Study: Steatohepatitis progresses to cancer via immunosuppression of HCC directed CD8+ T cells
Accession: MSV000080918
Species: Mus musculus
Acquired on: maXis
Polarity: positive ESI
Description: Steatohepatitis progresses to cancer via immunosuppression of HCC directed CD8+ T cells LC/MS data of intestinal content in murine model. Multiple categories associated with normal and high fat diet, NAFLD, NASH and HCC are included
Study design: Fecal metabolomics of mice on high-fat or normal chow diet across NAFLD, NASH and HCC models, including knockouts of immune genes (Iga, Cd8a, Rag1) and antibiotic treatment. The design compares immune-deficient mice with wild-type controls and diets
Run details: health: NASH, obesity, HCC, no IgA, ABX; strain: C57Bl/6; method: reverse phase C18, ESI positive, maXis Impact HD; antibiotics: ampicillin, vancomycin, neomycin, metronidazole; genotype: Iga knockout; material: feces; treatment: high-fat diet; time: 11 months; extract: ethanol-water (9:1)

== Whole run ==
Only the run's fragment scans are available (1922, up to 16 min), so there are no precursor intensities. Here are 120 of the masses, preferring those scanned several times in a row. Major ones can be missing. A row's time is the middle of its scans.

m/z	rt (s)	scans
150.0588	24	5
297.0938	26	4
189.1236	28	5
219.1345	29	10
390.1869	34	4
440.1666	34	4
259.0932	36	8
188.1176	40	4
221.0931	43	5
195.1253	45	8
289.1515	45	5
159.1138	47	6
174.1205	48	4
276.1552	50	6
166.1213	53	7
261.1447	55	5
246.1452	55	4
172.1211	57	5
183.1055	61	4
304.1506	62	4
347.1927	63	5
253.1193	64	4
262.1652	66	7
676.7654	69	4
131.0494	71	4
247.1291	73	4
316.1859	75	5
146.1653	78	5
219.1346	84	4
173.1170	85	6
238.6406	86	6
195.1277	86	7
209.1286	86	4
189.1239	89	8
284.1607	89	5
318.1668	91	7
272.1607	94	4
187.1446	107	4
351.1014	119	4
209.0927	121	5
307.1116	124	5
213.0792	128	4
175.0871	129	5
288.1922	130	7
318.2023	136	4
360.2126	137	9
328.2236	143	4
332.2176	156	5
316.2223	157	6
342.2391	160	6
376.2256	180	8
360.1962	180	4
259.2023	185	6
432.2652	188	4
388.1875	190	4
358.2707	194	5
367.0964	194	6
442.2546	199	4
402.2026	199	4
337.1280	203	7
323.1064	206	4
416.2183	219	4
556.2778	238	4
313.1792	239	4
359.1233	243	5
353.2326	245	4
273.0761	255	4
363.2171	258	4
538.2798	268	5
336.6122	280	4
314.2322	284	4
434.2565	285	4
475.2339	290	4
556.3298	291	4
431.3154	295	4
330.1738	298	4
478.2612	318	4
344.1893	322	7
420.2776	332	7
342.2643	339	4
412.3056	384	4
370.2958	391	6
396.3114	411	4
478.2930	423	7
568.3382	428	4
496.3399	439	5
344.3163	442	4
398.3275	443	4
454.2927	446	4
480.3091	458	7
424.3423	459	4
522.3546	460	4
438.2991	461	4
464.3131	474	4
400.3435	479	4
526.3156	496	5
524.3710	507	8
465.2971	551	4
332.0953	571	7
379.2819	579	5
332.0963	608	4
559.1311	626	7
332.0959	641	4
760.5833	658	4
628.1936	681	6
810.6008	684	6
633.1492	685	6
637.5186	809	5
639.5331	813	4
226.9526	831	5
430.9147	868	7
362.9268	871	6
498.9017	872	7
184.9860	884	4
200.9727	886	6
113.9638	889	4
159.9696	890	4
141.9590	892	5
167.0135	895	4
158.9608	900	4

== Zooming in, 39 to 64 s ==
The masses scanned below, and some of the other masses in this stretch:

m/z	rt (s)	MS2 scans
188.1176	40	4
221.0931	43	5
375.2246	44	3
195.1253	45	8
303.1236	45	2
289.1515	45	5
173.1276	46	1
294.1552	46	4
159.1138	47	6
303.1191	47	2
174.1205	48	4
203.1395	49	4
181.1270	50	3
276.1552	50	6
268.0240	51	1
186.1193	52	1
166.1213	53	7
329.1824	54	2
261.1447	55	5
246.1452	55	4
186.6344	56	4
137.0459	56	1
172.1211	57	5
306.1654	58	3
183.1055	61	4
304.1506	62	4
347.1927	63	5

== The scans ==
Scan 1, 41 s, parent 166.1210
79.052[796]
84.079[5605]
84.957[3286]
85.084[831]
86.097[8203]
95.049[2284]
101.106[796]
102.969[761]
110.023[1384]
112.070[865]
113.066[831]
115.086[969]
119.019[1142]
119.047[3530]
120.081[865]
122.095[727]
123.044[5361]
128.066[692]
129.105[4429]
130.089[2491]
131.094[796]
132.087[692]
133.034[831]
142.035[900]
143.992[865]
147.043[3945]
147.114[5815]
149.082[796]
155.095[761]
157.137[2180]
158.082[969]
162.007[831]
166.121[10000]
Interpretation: Fragments with one fitting formula: 86.097 C5H12N+, 84.079 C5H10N+. Often a marker: 86.097 (leucine or isoleucine immonium), 84.079 (lysine or pipecolate immonium); isomers are possible.

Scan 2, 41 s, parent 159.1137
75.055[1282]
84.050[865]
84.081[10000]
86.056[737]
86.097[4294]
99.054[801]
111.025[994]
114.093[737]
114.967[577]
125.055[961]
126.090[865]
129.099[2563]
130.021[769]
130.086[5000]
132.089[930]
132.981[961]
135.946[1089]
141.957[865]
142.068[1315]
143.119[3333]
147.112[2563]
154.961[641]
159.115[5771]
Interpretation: Precursor loses C2H5NO2 to 84.081. Fragments with one fitting formula: 114.093 C6H12NO+, 86.097 C5H12N+, 84.081 C5H10N+, 75.055 C2H7N2O+. Often a marker: 86.097 (leucine or isoleucine immonium), 84.081 (lysine or pipecolate immonium); isomers are possible. Ranked ion formulas (unconfirmed): C7H15N2O2+ 0.20.

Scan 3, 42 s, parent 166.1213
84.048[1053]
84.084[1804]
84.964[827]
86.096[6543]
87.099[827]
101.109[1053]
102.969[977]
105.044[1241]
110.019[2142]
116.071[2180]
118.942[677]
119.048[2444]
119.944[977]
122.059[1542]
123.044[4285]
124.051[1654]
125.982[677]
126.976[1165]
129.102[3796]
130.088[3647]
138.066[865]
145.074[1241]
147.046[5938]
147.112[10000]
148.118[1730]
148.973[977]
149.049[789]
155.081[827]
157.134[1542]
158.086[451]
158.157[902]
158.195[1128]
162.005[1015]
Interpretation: Fragments with one fitting formula: 101.109 C5H13N2+, 86.096 C5H12N+. Often a marker: 86.096 (leucine or isoleucine immonium); isomers are possible.

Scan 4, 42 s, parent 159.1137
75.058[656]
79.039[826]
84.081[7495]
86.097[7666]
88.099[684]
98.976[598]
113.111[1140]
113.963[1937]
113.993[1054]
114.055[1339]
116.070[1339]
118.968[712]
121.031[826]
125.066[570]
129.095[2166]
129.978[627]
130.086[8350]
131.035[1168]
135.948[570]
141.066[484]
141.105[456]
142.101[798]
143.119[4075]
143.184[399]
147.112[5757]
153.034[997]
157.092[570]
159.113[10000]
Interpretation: C7H15N2O2+; most likely C7H14N2O2 as [M+H]+. No structure assigned.
Peaks:
  m/z 84.081 C5H10N+ (loss of C2H5NO2)
  m/z 86.097 C5H12N+ (loss of C2H3NO2)
  m/z 114.055 C5H8NO2+ (loss of C2H7N)
  m/z 116.070 C5H10NO2+ (loss of C2H5N)
  m/z 130.086 C6H12NO2+ (loss of CH3N)
  m/z 159.113 C7H15N2O2+ precursor
Chance of each structure for C7H14N2O2 [M+H]+:
  NCCCCCNC(=O)C=O (in silico), p=0.16
  CC(=O)C(=O)NCCCCN (in silico), p=0.04
  other, p=0.80

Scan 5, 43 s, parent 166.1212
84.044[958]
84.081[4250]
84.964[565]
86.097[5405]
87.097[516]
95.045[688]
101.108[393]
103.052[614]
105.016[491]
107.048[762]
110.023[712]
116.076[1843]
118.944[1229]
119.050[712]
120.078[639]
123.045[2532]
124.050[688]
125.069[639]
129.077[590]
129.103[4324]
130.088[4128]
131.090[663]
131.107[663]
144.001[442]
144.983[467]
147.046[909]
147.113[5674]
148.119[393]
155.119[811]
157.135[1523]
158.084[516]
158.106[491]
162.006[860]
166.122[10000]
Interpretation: Precursor loses C3H9N to 107.048. Fragments with one fitting formula: 101.108 C5H13N2+, 86.097 C5H12N+, 84.081 C5H10N+. Often a marker: 86.097 (leucine or isoleucine immonium), 84.081 (lysine or pipecolate immonium); isomers are possible.

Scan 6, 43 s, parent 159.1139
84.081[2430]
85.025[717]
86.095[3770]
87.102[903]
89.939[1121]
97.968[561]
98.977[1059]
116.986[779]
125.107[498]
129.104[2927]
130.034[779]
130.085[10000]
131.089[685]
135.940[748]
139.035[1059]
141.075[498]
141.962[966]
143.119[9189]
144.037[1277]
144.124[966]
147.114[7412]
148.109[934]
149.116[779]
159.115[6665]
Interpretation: Precursor loses CH2O to 129.104, C2H5NO2 to 84.081. Fragments with one fitting formula: 84.081 C5H10N+. Often a marker: 84.081 (lysine or pipecolate immonium); isomers are possible. Ranked ion formulas (unconfirmed): C7H15N2O2+ 0.10.

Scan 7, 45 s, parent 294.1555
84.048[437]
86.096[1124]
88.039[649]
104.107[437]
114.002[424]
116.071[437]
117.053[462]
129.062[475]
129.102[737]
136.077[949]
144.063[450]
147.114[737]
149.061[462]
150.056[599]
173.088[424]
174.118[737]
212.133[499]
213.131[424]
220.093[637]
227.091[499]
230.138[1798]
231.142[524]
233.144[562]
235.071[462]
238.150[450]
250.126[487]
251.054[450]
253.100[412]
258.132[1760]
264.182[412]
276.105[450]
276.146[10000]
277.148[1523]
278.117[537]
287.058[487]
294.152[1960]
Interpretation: Best ion formula, uncertain: C12H24NO7+.
Peaks:
  m/z 86.096 C5H12N+
  m/z 88.039 C3H6NO2+
  m/z 104.107 C5H14NO+
  m/z 116.071 C5H10NO2+
  m/z 117.053 C5H9O3+
  m/z 136.077 C8H10NO+
  m/z 149.061 C9H9O2+
  m/z 150.056 C8H8NO2+
  m/z 227.091 C11H15O5+
  m/z 230.138 C11H20NO4+ (loss of CH2O2 + H2O)
  m/z 250.126 C10H20NO6+ (loss of C2H4O)
  m/z 258.132 C12H20NO5+ (loss of 2 H2O)
  m/z 276.146 C12H22NO6+ (loss of H2O)
  m/z 294.152 C12H24NO7+ precursor

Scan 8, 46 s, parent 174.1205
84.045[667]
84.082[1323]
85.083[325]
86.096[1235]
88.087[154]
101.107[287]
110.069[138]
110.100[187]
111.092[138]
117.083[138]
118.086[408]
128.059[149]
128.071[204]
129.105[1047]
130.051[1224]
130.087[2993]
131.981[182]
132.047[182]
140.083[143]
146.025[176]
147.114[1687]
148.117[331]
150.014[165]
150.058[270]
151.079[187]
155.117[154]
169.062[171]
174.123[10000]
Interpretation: Fragments with one fitting formula: 101.107 C5H13N2+.

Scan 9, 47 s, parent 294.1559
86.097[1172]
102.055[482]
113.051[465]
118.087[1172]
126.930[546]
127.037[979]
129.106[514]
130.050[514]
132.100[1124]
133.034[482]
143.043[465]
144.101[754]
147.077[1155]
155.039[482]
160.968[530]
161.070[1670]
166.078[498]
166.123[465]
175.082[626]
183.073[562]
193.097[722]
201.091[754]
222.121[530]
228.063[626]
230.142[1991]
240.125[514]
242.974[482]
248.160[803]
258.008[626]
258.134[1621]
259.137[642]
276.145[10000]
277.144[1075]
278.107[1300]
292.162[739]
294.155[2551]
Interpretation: C12H24NO7+; most likely C12H23NO7 as [M+H]+. No structure assigned. This scan alone may not settle the call.
Peaks:
  m/z 86.097 C5H12N+
  m/z 102.055 C4H8NO2+
  m/z 118.087 C5H12NO2+
  m/z 130.050 C5H8NO3+
  m/z 144.101 C7H14NO2+
  m/z 166.123 C10H16NO+
  m/z 240.125 C12H18NO4+ (loss of 3 H2O)
  m/z 258.134 C12H20NO5+ (loss of 2 H2O)
  m/z 276.145 C12H22NO6+ (loss of H2O)
  m/z 294.155 C12H24NO7+ precursor

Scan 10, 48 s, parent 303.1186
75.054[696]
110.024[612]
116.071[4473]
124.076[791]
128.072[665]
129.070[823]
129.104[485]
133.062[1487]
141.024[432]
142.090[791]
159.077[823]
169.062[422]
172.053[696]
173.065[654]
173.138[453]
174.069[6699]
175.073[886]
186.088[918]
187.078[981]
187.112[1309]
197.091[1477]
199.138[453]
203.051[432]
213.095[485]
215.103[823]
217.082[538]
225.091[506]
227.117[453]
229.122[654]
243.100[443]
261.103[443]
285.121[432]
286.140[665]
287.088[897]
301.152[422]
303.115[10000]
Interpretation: Fragments with one fitting formula: 116.071 C5H10NO2+, 110.024 C5H4NO2+, 75.054 C2H7N2O+.

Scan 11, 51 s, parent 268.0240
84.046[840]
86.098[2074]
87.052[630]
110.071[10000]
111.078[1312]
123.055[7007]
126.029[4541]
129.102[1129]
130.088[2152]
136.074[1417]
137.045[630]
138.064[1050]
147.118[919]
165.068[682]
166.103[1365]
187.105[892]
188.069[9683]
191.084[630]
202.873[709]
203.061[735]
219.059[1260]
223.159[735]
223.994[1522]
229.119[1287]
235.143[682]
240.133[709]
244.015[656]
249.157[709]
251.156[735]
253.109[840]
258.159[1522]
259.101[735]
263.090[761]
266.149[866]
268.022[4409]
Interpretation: Precursor loses SO3 to 188.069. Fragments with one fitting formula: 84.046 C4H6NO+.

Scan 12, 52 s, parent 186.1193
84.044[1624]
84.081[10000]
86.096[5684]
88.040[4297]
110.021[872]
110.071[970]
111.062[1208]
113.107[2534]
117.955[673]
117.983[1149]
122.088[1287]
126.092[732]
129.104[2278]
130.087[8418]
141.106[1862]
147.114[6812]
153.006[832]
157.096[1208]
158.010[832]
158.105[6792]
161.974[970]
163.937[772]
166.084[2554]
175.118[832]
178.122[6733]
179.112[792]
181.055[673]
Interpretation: Fragments with one fitting formula: 113.107 C6H13N2+, 86.096 C5H12N+. Often a marker: 86.096 (leucine or isoleucine immonium); isomers are possible.

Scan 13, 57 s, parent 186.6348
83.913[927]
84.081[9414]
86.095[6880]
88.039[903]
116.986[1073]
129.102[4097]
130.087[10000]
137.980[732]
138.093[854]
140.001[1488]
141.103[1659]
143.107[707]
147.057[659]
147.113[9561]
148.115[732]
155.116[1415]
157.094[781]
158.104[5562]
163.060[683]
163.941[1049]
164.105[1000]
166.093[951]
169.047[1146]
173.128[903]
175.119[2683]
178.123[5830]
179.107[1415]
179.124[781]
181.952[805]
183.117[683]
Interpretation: Not annotated.

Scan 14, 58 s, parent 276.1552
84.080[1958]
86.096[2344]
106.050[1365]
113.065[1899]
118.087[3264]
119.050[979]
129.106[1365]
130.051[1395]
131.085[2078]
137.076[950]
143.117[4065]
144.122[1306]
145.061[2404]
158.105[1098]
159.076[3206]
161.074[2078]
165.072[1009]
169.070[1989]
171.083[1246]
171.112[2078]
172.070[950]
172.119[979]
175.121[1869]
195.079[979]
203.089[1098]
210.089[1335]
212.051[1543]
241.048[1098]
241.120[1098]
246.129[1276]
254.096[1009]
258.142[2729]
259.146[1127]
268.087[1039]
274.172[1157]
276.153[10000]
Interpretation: C11H22N3O5+; most likely C11H21N3O5 as [M+H]+. No structure assigned. This scan alone may not settle the call.
Peaks:
  m/z 84.080 C5H10N+
  m/z 86.096 C5H12N+
  m/z 106.050 C3H8NO3+
  m/z 118.087 C5H12NO2+
  m/z 119.050 C8H7O+
  m/z 130.051 C5H8NO3+
  m/z 131.085 C10H11+
  m/z 143.117 C7H15N2O+
  m/z 145.061 C5H9N2O3+
  m/z 159.076 C6H11N2O3+
  m/z 171.112 C8H15N2O2+
  m/z 172.070 C6H10N3O3+
  m/z 241.120 C11H17N2O4+ (loss of H2O + NH3)
  m/z 276.153 C11H22N3O5+ precursor

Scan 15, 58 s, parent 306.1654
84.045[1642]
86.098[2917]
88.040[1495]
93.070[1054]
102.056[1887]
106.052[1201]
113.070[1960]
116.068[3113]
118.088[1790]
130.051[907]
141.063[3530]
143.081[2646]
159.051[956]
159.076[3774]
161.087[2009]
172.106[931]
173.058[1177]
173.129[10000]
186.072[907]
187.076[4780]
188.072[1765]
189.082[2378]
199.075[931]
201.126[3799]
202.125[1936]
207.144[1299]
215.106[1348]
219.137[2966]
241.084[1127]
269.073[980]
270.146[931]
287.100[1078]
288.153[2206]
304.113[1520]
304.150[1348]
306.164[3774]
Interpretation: Best ion formula, uncertain: C12H24N3O6+. This scan alone may not settle the call.
Peaks:
  m/z 84.045 C4H6NO+
  m/z 86.098 C5H12N+
  m/z 88.040 C3H6NO2+
  m/z 93.070 C7H9+
  m/z 102.056 C4H8NO2+
  m/z 113.070 C5H9N2O+
  m/z 130.051 C5H8NO3+
  m/z 143.081 C6H11N2O2+
  m/z 159.076 C6H11N2O3+
  m/z 172.106 C7H14N3O2+
  m/z 173.129 C8H17N2O2+
  m/z 186.072 C3H12N3O6+
  m/z 188.072 C11H10NO2+
  m/z 270.146 C12H20N3O4+ (loss of 2 H2O)
  m/z 288.153 C12H22N3O5+ (loss of H2O)
  m/z 306.164 C12H24N3O6+ precursor
Chance of each structure for C12H23N3O6 [M+H]+:
  Ser-Leu-Ser, CC(C)CC(NC(=O)C(N)CO)C(=O)NC(CO)C(=O)O, p=0.09
  Thr-Val-Ser, CC(C)C(NC(=O)C(N)C(C)O)C(=O)NC(CO)C(=O)O, p=0.07
  Ser-Ile-Ser, CCC(C)C(NC(=O)C(N)CO)C(=O)NC(CO)C(=O)O, p=0.06
  Leu-Ser-Ser, CC(C)CC(N)C(=O)NC(CO)C(=O)NC(CO)C(=O)O, p=0.05
  other, p=0.73

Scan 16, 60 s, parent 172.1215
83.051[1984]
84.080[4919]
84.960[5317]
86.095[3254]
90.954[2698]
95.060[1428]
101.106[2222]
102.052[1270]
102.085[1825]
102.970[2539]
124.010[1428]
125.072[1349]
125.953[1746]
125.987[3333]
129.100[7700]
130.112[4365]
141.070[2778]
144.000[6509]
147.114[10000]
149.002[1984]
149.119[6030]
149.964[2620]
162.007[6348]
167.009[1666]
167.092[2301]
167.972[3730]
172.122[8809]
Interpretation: Precursor loses C2H2O to 130.112. Fragments with one fitting formula: 125.072 C6H9N2O+.

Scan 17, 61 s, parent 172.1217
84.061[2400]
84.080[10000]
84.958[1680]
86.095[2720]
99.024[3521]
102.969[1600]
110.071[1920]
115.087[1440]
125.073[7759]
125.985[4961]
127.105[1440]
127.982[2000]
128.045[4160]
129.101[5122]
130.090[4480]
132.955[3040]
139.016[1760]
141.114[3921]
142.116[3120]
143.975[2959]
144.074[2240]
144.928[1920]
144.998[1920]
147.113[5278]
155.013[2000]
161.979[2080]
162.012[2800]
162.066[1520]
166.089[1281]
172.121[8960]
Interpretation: Fragments with one fitting formula: 115.087 C5H11N2O+.

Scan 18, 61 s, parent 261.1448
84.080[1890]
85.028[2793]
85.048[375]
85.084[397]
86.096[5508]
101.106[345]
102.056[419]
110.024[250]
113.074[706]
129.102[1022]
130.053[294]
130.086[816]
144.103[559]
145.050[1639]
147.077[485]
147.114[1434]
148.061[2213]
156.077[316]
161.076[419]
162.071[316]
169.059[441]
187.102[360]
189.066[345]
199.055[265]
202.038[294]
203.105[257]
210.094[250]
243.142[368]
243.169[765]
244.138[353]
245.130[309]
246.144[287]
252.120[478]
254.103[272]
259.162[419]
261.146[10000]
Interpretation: C11H21N2O5+; most likely C11H20N2O5 as [M+H]+. No structure assigned.
Peaks:
  m/z 84.080 C5H10N+
  m/z 85.028 C4H5O2+
  m/z 86.096 C5H12N+
  m/z 101.106 C5H13N2+
  m/z 102.056 C4H8NO2+
  m/z 110.024 C5H4NO2+
  m/z 129.102 C6H13N2O+
  m/z 130.086 C6H12NO2+
  m/z 144.103 C7H14NO2+
  m/z 145.050 C6H9O4+
  m/z 147.077 C5H11N2O3+
  m/z 147.114 C6H15N2O2+
  m/z 148.061 C5H10NO4+
  m/z 203.105 C8H15N2O4+ (loss of C3H6O)
  m/z 261.146 C11H21N2O5+ precursor

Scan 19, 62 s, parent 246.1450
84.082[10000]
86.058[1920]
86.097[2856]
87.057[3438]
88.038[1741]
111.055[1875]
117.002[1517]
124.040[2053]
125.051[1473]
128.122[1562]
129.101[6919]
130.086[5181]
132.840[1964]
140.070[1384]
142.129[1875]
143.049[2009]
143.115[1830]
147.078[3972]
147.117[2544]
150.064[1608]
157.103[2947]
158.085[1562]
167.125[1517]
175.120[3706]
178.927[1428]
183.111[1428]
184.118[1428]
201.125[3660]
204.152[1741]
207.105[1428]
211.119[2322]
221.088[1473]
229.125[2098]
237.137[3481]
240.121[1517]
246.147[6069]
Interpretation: Best ion formula, uncertain: C10H20N3O4+. Likely class: Carboxylic acids and derivatives.
Peaks:
  m/z 84.082 C5H10N+
  m/z 86.058 C4H8NO+
  m/z 86.097 C5H12N+
  m/z 87.057 C3H7N2O+
  m/z 88.038 C3H6NO2+
  m/z 111.055 C5H7N2O+
  m/z 124.040 C6H6NO2+
  m/z 129.101 C6H13N2O+
  m/z 130.086 C6H12NO2+
  m/z 140.070 C7H10NO2+
  m/z 183.111 C9H15N2O2+ (loss of CH5NO2)
  m/z 201.125 C9H17N2O3+ (loss of CH3NO)
  m/z 246.147 C10H20N3O4+ precursor

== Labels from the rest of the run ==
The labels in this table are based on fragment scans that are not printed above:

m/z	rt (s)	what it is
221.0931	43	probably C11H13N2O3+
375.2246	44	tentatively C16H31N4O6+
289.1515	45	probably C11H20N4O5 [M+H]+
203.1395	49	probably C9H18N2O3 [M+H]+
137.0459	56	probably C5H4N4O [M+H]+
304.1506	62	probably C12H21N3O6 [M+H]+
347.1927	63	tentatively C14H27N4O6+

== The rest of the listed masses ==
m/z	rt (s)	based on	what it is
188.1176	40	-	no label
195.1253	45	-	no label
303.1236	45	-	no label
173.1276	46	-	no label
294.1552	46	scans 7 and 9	probably C12H23NO7 [M+H]+
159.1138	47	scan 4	probably C7H14N2O2 [M+H]+
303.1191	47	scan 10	no label
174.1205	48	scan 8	no label
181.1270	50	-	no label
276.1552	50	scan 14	probably C11H21N3O5 [M+H]+
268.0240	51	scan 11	no label
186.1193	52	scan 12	no label
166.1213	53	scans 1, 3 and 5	no label
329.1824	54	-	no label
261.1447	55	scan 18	probably C11H20N2O5 [M+H]+
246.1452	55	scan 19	tentatively C10H20N3O4+
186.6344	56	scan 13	no label
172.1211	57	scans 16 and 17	no label
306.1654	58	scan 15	tentatively C12H24N3O6+
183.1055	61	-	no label